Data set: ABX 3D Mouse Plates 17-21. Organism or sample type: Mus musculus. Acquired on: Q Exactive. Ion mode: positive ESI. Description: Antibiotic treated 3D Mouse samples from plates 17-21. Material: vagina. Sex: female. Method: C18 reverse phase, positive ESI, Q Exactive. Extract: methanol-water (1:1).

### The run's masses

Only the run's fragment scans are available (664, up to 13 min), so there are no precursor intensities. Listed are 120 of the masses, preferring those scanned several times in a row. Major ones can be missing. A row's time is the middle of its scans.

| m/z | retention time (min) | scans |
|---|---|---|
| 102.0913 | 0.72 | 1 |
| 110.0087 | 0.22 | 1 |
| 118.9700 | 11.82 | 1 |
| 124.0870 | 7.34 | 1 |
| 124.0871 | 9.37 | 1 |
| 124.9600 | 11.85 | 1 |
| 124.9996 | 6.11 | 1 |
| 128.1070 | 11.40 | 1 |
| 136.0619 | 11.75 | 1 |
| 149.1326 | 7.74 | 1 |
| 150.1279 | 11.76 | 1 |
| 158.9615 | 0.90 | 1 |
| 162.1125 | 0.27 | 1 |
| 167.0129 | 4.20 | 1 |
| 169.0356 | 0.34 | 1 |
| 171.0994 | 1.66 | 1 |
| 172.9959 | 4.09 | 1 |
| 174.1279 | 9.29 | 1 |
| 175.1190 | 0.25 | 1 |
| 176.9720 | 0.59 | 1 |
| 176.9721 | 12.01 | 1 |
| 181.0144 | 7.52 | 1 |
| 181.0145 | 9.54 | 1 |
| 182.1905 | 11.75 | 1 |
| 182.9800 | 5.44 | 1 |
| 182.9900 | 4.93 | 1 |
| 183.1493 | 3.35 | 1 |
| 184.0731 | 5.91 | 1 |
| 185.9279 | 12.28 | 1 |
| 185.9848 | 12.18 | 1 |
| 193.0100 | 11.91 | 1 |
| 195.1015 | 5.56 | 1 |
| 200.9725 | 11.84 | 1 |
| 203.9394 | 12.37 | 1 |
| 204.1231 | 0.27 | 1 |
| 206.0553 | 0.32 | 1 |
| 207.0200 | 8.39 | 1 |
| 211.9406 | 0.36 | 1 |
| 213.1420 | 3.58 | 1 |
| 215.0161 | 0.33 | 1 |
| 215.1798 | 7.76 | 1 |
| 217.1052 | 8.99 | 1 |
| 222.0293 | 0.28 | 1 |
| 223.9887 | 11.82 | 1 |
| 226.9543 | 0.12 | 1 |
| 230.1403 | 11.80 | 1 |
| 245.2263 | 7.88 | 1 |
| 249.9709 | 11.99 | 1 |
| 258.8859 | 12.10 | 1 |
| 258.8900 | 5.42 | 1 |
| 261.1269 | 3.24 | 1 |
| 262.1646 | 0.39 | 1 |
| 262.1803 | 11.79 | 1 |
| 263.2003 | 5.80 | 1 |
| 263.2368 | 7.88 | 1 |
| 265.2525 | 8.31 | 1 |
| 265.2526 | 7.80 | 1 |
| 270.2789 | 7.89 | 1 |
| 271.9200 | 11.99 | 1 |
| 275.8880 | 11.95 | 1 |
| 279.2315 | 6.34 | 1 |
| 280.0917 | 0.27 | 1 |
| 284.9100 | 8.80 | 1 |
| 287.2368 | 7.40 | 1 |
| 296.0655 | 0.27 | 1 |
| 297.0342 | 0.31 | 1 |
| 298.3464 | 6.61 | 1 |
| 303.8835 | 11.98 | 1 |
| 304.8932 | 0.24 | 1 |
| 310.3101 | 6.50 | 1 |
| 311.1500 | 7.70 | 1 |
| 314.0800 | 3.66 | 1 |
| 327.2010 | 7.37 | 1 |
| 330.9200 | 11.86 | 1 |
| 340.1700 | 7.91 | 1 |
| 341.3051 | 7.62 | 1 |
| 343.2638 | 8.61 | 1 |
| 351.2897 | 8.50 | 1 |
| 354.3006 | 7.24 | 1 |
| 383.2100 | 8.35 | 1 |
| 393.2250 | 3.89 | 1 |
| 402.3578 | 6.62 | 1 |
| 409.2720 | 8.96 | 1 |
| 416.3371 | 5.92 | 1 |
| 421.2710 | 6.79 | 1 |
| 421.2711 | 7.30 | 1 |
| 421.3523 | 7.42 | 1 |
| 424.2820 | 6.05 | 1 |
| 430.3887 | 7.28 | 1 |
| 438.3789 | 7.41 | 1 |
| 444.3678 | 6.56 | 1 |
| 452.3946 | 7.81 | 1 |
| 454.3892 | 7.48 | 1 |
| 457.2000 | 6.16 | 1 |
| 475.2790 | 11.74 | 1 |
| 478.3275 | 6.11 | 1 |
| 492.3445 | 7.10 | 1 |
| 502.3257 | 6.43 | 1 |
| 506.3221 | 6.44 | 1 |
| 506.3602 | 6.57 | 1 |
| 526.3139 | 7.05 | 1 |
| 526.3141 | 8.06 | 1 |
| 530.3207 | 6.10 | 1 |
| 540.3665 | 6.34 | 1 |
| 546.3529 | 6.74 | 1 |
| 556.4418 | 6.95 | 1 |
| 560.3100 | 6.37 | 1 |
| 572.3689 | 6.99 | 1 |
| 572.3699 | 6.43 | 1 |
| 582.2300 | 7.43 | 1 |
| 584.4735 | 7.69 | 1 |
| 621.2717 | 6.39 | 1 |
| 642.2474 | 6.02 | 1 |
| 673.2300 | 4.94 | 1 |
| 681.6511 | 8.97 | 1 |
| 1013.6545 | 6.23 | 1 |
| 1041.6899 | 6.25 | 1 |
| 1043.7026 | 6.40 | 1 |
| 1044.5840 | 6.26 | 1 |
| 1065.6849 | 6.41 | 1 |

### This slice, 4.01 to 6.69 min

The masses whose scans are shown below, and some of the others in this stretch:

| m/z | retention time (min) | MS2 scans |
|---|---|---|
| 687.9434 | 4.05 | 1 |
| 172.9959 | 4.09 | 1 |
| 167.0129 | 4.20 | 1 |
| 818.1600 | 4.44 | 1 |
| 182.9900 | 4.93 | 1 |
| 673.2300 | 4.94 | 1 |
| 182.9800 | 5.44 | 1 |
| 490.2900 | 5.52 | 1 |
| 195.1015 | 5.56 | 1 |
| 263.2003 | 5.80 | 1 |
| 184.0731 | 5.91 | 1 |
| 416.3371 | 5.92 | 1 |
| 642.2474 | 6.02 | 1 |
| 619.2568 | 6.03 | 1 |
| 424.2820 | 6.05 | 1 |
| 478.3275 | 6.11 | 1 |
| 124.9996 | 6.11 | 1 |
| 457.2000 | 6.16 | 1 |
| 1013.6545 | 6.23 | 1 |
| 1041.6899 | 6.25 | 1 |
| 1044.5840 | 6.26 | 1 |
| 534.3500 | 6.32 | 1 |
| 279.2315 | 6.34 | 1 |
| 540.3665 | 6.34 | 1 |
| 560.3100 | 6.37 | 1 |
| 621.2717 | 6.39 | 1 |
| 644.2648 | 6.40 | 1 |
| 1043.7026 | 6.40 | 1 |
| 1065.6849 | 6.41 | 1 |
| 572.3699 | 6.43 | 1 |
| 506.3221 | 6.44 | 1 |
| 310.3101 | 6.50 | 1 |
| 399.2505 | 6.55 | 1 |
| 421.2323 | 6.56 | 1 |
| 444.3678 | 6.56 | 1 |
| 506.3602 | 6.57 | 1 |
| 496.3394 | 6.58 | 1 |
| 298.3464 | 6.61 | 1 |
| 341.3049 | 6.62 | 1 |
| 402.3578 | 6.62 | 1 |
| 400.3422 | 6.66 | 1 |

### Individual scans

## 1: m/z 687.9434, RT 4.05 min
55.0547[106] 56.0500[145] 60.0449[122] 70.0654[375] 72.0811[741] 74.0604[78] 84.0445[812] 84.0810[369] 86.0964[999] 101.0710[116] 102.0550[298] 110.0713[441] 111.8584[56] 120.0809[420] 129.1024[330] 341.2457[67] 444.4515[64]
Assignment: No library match. No formula scored well. Low-mass fragments fit 129.1024 C6H13N2O+, 120.0809 C8H10N+, 110.0713 C5H8N3+, 102.0550 C4H8NO2+, 101.0710 C4H9N2O+, 86.0964 C5H12N+, 84.0810 C5H10N+, 84.0445 C4H6NO+, 74.0604 C3H8NO+, 72.0811 C4H10N+, 70.0654 C4H8N+, 60.0449 C2H6NO+, 56.0500 C3H6N+, 55.0547 C4H7+.

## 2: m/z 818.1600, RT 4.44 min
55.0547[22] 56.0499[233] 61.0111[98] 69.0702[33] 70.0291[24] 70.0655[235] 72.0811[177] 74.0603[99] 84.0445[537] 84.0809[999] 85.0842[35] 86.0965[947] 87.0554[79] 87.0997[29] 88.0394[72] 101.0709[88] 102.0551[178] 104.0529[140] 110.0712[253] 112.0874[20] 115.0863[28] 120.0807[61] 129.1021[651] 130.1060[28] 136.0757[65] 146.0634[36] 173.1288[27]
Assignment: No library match. No formula scored well. Low-mass fragments fit 136.0757 C8H10NO+, 129.1021 C6H13N2O+, 120.0807 C8H10N+, 110.0712 C5H8N3+, 102.0551 C4H8NO2+, 101.0709 C4H9N2O+, 88.0394 C3H6NO2+, 87.0554 C3H7N2O+, 86.0965 C5H12N+, 84.0809 C5H10N+, 84.0445 C4H6NO+, 74.0603 C3H8NO+, 72.0811 C4H10N+, 70.0655 C4H8N+, 56.0499 C3H6N+.

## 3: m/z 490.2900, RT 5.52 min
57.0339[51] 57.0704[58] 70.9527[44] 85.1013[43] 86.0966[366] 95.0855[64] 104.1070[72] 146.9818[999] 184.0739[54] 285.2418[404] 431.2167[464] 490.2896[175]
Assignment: Tentatively the lipid LPC 14:0 (C22H46NO7P, [M+Na]+).
Annotated peaks:
  57.0339 C3H5O+
  57.0704 C4H9+
  85.1013 C6H13+
  86.0966 C5H12N+
  95.0855 C7H11+
  104.1070 C5H14NO+
  146.9818 C2H5NaO4P+
  285.2418 C17H33O3+
  431.2167 C19H37NaO7P+ (loss of C3H9N)
  490.2896 C22H46NNaO7P+ (precursor)

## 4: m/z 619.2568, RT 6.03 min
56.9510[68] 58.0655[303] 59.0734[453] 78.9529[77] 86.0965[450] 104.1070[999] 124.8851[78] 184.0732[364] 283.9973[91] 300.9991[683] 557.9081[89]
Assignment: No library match. No formula scored well. Low-mass fragments fit 104.1070 C5H14NO+, 86.0965 C5H12N+, 58.0655 C3H8N+.

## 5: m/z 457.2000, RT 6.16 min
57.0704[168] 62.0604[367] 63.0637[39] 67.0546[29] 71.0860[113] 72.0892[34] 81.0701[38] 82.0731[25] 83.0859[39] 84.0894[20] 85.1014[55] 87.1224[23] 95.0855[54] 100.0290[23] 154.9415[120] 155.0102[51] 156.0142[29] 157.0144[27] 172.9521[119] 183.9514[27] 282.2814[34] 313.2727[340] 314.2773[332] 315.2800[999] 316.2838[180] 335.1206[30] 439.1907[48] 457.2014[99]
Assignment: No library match. No formula scored well. Low-mass fragments fit 95.0855 C7H11+, 85.1014 C6H13+, 71.0860 C5H11+, 62.0604 C2H8NO+, 57.0704 C4H9+.

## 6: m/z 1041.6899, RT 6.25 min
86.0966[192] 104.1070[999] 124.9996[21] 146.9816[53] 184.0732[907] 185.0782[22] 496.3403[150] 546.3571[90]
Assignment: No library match. No formula scored well. Low-mass fragments fit 104.1070 C5H14NO+, 86.0966 C5H12N+.

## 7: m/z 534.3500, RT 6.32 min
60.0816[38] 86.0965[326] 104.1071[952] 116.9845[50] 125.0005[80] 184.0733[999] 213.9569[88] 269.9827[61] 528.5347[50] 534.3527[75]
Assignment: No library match. No formula scored well. Low-mass fragments fit 104.1071 C5H14NO+, 86.0965 C5H12N+.

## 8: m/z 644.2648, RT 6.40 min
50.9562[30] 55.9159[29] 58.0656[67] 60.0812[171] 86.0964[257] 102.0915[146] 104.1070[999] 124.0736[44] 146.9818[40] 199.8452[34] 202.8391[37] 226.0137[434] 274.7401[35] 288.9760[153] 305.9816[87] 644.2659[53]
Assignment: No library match. No formula scored well. Low-mass fragments fit 104.1070 C5H14NO+, 102.0915 C5H12NO+, 86.0964 C5H12N+, 60.0812 C3H10N+, 58.0656 C3H8N+.

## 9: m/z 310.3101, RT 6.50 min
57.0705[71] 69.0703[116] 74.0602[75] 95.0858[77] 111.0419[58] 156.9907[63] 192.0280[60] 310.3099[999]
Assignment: Ion formula C20H40NO+; adduct and structure open.
Annotated peaks:
  57.0705 C4H9+
  69.0703 C5H9+
  74.0602 C3H8NO+
  95.0858 C7H11+
  310.3099 C20H40NO+ (precursor)

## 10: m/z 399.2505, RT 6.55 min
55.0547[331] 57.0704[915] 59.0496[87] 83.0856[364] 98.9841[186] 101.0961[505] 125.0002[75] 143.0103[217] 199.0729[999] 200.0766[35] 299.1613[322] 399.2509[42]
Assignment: [M+H]+ of C18H39O7P: Tri(butoxyethyl)phosphate, CCCCOCCOP(=O)(OCCOCCCC)OCCOCCCC. Likely class: Organic phosphoric acids and derivatives.
Ranked candidates for C18H39O7P [M+H]+:
  Tri(butoxyethyl)phosphate, CCCCOCCOP(=O)(OCCOCCCC)OCCOCCCC, p=0.97
  other, p=0.03
Annotated peaks:
  55.0547 C4H7+
  57.0704 C4H9+ (piece *CCCC)
  59.0496 C3H7O+
  83.0856 C6H11+
  98.9841 H4O4P+
  101.0961 C6H13O+ (piece *CCOCCCC)
  125.0002 C2H6O4P+
  143.0103 C2H8O5P+
  199.0729 C6H16O5P+
  299.1613 C12H28O6P+ (piece *OP(=O)(OCCOCCCC)OCCOCCCC)
  399.2509 C18H40O7P+ (precursor)

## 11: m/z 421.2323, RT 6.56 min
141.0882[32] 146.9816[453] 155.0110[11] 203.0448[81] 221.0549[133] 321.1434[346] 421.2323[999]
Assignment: Appears at about the same time as scan 10, and the two masses fit one molecule, C18H39O7P, as [M+H]+ there and [M+Na]+ here. The ion is then C18H39NaO7P+.
Ranked candidates for C18H39O7P [M+Na]+:
  Tri(butoxyethyl)phosphate, CCCCOCCOP(=O)(OCCOCCCC)OCCOCCCC, p=0.17
  other, p=0.83
Annotated peaks:
  141.0882 C6H14NaO2+
  146.9816 C2H5NaO4P+
  203.0448 C6H13NaO4P+
  221.0549 C6H15NaO5P+
  321.1434 C12H27NaO6P+ (loss of C6H12O)
  421.2323 C18H39NaO7P+ (precursor)

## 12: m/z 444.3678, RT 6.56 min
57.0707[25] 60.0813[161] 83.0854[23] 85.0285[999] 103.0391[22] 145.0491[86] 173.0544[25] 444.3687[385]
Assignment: Fragments are those of a acylcarnitine. Mass fits CAR 18:0;O, C25H49NO5, as [M+H]+.
Annotated peaks:
  60.0813 C3H10N+
  85.0285 C4H5O2+
  145.0491 C6H9O4+
  444.3687 C25H50NO5+ (precursor)

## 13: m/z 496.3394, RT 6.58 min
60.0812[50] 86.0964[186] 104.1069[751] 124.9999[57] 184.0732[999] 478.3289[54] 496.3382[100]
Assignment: [M+H]+ of LPC 16:0, C24H50NO7P (rule-based lipid annotation). Branching and the place of the chain on the backbone are not determined.
Annotated peaks:
  60.0812 C3H10N+
  86.0964 C5H12N+
  104.1069 C5H14NO+
  124.9999 C2H6O4P+
  184.0732 C5H15NO4P+
  478.3289 C24H49NO6P+ (loss of H2O)
  496.3382 C24H51NO7P+ (precursor)

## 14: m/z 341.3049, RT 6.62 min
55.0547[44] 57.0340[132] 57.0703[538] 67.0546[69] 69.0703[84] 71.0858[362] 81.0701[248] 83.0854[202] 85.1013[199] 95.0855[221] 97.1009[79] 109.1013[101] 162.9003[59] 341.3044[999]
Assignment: Ion formula C21H41O3+; adduct and structure open. Likely class: Glycerolipids.
Annotated peaks:
  55.0547 C4H7+
  57.0340 C3H5O+
  57.0703 C4H9+
  67.0546 C5H7+
  69.0703 C5H9+
  71.0858 C5H11+
  81.0701 C6H9+
  83.0854 C6H11+
  85.1013 C6H13+
  95.0855 C7H11+
  97.1009 C7H13+
  109.1013 C8H13+
  341.3044 C21H41O3+ (precursor)

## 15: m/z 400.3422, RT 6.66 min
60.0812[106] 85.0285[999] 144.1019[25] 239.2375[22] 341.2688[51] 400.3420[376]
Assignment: Ion formula C23H46NO4+; adduct and structure open. Likely class: Fatty Acyls.
Annotated peaks:
  60.0812 C3H10N+
  85.0285 C4H5O2+
  341.2688 C20H37O4+ (loss of C3H9N)
  400.3420 C23H46NO4+ (precursor)

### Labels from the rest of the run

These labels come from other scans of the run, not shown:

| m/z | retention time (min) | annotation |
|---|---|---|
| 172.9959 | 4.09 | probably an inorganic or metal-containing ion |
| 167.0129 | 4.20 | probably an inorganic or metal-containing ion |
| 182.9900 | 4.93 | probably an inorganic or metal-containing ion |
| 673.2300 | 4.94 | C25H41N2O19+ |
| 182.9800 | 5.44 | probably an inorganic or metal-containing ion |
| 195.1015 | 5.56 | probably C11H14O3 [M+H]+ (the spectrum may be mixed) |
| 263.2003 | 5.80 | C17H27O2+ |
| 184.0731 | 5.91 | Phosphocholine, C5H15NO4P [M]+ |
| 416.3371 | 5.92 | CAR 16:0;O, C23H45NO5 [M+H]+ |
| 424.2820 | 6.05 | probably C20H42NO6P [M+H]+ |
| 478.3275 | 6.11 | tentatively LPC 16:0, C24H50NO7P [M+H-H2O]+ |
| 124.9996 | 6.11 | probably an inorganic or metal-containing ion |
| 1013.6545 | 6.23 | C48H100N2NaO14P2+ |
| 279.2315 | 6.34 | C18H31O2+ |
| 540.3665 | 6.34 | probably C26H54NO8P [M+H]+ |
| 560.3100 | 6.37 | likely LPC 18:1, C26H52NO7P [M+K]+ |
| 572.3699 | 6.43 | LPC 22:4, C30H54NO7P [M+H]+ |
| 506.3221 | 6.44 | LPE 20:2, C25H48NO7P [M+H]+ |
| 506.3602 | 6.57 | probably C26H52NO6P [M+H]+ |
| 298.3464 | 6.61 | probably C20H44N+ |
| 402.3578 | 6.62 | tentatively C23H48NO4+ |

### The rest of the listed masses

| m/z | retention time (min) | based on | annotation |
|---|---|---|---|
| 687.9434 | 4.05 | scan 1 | unassigned |
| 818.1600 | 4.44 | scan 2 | unassigned |
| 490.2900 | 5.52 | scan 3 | tentatively LPC 14:0, C22H46NO7P [M+Na]+ |
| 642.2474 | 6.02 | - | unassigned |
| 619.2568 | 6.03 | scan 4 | unassigned |
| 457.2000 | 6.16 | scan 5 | unassigned |
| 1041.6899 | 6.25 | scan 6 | unassigned |
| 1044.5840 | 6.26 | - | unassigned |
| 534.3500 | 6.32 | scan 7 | unassigned |
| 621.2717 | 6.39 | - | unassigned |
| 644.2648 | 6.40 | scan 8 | unassigned |
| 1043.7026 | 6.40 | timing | probably [2M+H]+ of the molecule that gives 560.3100 (likely LPC 18:1) |
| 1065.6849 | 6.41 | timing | probably [2M+Na]+ of the molecule that gives 560.3100 (likely LPC 18:1) |
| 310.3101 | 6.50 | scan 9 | C20H40NO+ |
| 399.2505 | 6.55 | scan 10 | Tri(butoxyethyl)phosphate, C18H39O7P [M+H]+, usually a lab contaminant |
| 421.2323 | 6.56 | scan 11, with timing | probably [M+Na]+ of the molecule that gives 399.2505 (Tri(butoxyethyl)phosphate), usually a lab contaminant |
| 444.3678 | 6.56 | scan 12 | CAR 18:0;O, C25H49NO5 [M+H]+ |
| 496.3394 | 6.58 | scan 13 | LPC 16:0, C24H50NO7P [M+H]+ |
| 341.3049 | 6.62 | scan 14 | C21H41O3+ |
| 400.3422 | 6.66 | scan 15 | C23H46NO4+ |

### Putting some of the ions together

- At 6.37 min, 3 masses probably come from one molecule, likely LPC 18:1 (C26H52NO7P): 560.3100 [M+K]+, 1043.7026 [2M+H]+ and 1065.6849 [2M+Na]+.
- At 6.55 min, 2 masses probably come from one molecule, Tri(butoxyethyl)phosphate (C18H39O7P), usually a lab contaminant: 399.2505 [M+H]+ and 421.2323 [M+Na]+.